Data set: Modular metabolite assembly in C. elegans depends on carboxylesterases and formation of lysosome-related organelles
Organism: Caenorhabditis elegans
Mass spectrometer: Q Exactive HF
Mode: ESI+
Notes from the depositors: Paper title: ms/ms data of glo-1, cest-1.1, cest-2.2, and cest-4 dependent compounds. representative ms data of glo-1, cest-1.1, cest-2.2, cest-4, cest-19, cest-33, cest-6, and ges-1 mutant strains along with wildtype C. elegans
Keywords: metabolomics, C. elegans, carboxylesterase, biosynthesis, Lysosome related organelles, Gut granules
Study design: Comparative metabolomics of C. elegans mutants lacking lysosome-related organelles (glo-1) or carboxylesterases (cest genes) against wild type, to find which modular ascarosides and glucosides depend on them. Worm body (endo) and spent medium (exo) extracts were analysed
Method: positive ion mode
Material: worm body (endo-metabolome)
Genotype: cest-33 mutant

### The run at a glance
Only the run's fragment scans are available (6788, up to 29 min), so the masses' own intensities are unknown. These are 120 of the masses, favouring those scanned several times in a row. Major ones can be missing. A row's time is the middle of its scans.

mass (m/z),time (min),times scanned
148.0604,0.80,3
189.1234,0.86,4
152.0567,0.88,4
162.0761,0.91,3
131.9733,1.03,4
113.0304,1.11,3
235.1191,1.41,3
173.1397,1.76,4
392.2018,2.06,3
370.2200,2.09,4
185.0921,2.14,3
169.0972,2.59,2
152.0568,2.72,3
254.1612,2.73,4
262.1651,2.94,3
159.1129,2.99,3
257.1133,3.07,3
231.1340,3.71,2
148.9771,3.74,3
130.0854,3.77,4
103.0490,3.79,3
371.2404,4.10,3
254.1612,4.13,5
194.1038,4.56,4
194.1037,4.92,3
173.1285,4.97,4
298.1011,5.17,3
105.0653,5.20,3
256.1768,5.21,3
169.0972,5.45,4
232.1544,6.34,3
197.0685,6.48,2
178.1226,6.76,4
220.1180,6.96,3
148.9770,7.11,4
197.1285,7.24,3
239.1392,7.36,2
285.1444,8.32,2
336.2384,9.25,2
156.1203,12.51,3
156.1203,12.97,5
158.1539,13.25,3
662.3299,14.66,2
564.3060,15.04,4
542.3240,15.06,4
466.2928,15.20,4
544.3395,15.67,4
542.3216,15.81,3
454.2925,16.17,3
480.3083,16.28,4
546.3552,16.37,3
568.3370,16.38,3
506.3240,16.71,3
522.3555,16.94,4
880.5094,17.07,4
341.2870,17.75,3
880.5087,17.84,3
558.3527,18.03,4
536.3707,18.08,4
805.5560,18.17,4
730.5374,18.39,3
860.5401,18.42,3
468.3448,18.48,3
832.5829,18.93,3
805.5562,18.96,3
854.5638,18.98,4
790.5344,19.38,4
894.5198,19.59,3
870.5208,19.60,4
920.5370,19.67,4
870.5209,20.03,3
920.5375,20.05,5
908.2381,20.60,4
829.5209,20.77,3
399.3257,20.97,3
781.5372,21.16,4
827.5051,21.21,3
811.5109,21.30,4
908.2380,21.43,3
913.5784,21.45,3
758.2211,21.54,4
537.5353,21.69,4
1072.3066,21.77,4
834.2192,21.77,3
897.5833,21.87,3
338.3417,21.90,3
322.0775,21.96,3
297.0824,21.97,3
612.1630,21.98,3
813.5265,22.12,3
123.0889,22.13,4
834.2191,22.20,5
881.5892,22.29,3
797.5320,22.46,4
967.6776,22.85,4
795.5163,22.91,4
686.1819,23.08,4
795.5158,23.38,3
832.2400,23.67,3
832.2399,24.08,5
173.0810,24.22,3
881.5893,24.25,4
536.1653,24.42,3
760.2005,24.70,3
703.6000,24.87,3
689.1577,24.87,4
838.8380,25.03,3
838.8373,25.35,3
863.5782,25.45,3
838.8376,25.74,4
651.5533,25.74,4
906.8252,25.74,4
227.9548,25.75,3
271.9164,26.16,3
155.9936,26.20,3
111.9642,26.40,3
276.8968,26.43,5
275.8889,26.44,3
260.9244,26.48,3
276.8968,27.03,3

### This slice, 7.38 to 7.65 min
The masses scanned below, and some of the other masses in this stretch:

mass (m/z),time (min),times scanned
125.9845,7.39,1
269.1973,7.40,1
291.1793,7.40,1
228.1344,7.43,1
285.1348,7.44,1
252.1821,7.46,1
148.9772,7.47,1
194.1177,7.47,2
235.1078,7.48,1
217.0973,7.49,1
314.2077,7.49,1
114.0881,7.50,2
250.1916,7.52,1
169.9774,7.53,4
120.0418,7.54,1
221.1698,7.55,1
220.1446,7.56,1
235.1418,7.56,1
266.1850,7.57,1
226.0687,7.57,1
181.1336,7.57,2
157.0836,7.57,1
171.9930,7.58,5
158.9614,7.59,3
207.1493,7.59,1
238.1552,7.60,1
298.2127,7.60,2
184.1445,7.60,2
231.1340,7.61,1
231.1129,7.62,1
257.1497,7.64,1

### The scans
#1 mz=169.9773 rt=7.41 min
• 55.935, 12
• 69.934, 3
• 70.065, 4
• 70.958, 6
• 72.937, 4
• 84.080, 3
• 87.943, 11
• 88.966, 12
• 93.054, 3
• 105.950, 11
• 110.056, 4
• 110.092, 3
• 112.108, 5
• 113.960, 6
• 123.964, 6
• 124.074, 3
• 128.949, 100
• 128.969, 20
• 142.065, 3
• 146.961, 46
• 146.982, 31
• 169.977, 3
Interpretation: Reads as inorganic or metal-containing ion. Confidence 0.80.

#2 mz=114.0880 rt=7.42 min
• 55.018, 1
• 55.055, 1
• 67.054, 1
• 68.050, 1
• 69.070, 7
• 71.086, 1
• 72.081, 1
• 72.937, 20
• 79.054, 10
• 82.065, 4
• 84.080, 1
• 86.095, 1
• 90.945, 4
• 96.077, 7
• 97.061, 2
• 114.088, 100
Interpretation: Neutral losses: NH3 to 97.061, H2O to 96.077. Formula: undetermined. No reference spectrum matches.

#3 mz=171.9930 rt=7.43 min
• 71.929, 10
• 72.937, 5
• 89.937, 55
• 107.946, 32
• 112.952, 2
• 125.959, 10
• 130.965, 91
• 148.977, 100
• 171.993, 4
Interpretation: Reads as inorganic or metal-containing ion. Confidence 0.80.

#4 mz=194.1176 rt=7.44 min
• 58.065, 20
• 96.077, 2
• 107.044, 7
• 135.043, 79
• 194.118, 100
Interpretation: Neutral losses: C3H9N to 135.043. Tentatively (4-carboxyphenyl)methyl-trimethylazanium, C[N+](C)(C)Cc1ccc(C(=O)O)cc1 (C11H16NO2, [M]+). Confidence 0.58.
Ranked candidates for C11H16NO2 [M]+:
- (4-carboxyphenyl)methyl-trimethylazanium, C[N+](C)(C)Cc1ccc(C(=O)O)cc1 (0.58)
- (3-carboxyphenyl)methyl-trimethylazanium, C[N+](C)(C)Cc1cccc(C(=O)O)c1 (0.06)
- something else (0.36)

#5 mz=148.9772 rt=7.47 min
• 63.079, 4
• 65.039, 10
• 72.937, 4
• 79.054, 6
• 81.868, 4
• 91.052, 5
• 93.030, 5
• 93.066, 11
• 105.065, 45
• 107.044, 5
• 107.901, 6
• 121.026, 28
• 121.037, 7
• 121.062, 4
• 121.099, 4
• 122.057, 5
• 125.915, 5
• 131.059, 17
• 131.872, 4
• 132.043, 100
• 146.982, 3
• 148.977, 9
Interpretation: Reads as iron adduct ion (FeC2H7NO3+). This scan alone may not settle the call. Confidence 0.95.

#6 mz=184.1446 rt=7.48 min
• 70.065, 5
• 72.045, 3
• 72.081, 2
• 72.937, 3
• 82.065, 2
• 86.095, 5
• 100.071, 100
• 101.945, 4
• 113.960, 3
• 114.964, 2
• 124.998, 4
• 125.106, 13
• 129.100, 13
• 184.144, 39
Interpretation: Best ion formula, uncertain: C9H18N3O+. This spectrum alone may not be enough to confirm it. Much of the strong signal is not assigned to this ion.

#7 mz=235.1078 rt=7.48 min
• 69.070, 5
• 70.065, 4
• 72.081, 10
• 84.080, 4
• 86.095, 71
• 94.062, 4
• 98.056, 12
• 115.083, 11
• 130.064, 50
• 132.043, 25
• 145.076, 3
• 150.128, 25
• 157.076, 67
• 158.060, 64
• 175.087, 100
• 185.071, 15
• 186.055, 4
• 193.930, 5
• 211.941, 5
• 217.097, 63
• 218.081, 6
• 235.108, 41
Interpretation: Neutral losses: C2H4O2 to 175.087. Best ion formula, uncertain: C12H15N2O3+. This spectrum alone may not be enough to confirm it.

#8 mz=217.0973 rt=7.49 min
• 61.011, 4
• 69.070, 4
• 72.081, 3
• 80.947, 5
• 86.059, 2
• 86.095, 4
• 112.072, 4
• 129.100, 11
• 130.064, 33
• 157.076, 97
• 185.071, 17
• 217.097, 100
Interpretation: Neutral losses: CH4O to 185.071, C2H4O2 to 157.076. Small ions: 130.064 C9H8N+. Commonly read as 130.064 (indole methylene), though other structures fit. Formula: undetermined. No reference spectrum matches.

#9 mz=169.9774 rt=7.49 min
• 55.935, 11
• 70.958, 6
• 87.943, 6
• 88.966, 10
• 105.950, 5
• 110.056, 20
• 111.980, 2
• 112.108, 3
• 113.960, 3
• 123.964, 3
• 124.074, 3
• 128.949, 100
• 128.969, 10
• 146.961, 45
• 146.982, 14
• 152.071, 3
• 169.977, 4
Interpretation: Reads as inorganic or metal-containing ion. Confidence 0.80.

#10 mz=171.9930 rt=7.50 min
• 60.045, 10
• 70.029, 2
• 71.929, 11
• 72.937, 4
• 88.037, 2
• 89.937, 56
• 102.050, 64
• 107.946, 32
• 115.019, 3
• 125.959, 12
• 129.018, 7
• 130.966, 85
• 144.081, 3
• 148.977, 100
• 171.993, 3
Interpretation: Reads as inorganic or metal-containing ion. Confidence 0.80.

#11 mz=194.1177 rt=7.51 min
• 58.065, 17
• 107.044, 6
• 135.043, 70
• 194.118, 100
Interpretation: Neutral losses: C3H9N to 135.043. Tentatively (4-carboxyphenyl)methyl-trimethylazanium, C[N+](C)(C)Cc1ccc(C(=O)O)cc1 (C11H16NO2, [M]+). Confidence 0.58.
Ranked candidates for C11H16NO2 [M]+:
- (4-carboxyphenyl)methyl-trimethylazanium, C[N+](C)(C)Cc1ccc(C(=O)O)cc1 (0.58)
- (3-carboxyphenyl)methyl-trimethylazanium, C[N+](C)(C)Cc1cccc(C(=O)O)c1 (0.06)
- something else (0.36)

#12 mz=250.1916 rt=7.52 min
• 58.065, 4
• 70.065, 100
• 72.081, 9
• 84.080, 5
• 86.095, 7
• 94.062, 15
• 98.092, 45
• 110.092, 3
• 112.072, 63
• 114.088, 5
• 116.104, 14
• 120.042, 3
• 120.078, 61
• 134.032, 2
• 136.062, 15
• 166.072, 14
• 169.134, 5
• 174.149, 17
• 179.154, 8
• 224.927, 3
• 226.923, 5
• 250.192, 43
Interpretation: Best ion formula, uncertain: C14H24N3O+. This ion alone may not settle the call.

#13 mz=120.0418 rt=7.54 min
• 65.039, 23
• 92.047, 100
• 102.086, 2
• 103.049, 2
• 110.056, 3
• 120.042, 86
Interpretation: Neutral losses: CO to 92.047. Best ion formula, uncertain: C5H7NNaO+. Confidence 0.55.

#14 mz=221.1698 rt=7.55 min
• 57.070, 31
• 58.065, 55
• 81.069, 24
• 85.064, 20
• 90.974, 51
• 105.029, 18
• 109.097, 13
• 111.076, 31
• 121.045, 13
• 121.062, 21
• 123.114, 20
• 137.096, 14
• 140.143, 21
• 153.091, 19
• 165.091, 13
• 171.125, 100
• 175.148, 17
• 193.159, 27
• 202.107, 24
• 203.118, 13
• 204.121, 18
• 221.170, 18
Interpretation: Formula: undetermined. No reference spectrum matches.

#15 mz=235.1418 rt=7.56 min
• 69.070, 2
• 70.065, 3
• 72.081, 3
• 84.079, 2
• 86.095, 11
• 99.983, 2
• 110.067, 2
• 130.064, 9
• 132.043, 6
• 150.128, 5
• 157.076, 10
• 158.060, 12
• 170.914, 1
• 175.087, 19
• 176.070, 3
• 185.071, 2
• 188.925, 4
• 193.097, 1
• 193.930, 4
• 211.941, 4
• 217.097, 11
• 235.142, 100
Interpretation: Small ions: 130.064 C9H8N+. Commonly read as 130.064 (indole methylene), though other structures fit. Formula: undetermined. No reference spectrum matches.

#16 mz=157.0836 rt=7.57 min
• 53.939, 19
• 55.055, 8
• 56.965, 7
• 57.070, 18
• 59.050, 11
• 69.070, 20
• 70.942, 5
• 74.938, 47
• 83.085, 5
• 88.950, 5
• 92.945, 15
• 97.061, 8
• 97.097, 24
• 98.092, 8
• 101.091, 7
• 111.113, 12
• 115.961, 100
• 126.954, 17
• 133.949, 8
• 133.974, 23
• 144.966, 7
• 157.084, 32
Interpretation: Best ion formula, uncertain: C6H14NaO3+. This spectrum alone may not be enough to confirm it. Much of the strong signal is not assigned to this ion.

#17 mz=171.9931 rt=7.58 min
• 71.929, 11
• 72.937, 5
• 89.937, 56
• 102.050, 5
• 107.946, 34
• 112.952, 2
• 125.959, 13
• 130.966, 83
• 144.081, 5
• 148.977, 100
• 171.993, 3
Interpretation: Reads as inorganic or metal-containing ion. Confidence 0.80.

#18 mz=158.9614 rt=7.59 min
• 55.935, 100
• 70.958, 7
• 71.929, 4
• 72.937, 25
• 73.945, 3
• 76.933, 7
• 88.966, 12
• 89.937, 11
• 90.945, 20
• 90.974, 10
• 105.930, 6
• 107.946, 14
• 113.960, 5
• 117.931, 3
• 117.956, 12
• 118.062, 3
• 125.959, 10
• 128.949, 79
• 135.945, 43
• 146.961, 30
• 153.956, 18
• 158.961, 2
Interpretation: Reads as salt cluster ion. Confidence 0.80.

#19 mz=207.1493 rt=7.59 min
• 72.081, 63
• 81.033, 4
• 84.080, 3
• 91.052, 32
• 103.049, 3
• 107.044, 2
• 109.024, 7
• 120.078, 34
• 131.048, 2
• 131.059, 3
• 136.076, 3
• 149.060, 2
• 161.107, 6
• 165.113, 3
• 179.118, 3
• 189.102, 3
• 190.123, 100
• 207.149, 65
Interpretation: Neutral losses: NH3 to 190.123. Best ion formula, uncertain: C12H19N2O+. This ion alone may not settle the call.

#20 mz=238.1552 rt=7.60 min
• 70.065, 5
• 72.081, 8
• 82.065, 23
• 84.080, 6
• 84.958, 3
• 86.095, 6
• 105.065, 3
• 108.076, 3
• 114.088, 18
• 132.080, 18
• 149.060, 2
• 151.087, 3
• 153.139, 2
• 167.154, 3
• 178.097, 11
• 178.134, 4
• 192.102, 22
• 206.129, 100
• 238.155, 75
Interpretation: Small ions: 132.080 C9H10N+, 82.065 C5H8N+. Formula: undetermined. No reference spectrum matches.

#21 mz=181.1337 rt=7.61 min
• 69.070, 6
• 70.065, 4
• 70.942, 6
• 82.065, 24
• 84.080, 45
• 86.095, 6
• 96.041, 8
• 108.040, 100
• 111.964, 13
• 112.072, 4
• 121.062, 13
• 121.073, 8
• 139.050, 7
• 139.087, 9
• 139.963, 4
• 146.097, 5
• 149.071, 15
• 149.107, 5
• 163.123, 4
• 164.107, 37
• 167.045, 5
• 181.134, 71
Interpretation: Neutral losses: NH3 to 164.107. Ion formula C10H17N2O+; adduct and structure open. This scan alone may not settle the call.

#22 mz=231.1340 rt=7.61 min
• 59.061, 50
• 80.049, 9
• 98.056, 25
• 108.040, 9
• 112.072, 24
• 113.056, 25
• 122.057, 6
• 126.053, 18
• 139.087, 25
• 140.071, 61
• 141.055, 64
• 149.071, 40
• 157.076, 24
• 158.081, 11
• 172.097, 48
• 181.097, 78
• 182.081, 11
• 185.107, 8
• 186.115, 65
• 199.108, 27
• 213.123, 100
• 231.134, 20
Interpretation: Neutral losses: C3H9NO2 to 140.071. Best ion formula, uncertain: C10H19N2O4+. This ion alone may not settle the call.

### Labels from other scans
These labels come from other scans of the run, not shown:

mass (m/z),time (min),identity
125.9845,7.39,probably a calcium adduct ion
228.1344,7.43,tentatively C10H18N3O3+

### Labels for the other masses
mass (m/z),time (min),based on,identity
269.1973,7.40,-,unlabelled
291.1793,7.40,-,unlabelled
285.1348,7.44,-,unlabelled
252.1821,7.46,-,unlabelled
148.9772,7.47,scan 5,probably an iron adduct ion
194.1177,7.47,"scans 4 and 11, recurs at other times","tentatively (4-carboxyphenyl)methyl-trimethylazanium, C11H16NO2 [M]+, usually a lab contaminant (perhaps background, or a peak's tail)"
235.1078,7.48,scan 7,tentatively C12H15N2O3+
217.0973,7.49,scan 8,unlabelled
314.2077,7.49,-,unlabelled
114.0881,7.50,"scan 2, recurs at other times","unlabelled (perhaps background, or a peak's tail)"
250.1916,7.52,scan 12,tentatively C14H24N3O+
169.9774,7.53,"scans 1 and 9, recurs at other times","probably an inorganic or metal-containing ion (perhaps background, or a peak's tail)"
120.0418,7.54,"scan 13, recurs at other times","tentatively C5H7NNaO+ (perhaps background, or a peak's tail)"
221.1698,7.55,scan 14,unlabelled
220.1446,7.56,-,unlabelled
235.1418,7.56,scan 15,unlabelled
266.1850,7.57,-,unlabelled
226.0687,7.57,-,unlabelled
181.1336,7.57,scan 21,probably C10H17N2O+
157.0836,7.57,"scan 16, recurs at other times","tentatively C6H14NaO3+ (the spectrum may be mixed) (perhaps background, or a peak's tail)"
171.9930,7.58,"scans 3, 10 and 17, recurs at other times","probably an inorganic or metal-containing ion (perhaps background, or a peak's tail)"
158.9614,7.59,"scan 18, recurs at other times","probably a salt cluster ion (perhaps background, or a peak's tail)"
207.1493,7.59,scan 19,tentatively C12H19N2O+
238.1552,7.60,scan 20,unlabelled
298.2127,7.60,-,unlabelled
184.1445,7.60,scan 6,tentatively C9H18N3O+ (the spectrum may be mixed)
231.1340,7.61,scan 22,tentatively C10H19N2O4+
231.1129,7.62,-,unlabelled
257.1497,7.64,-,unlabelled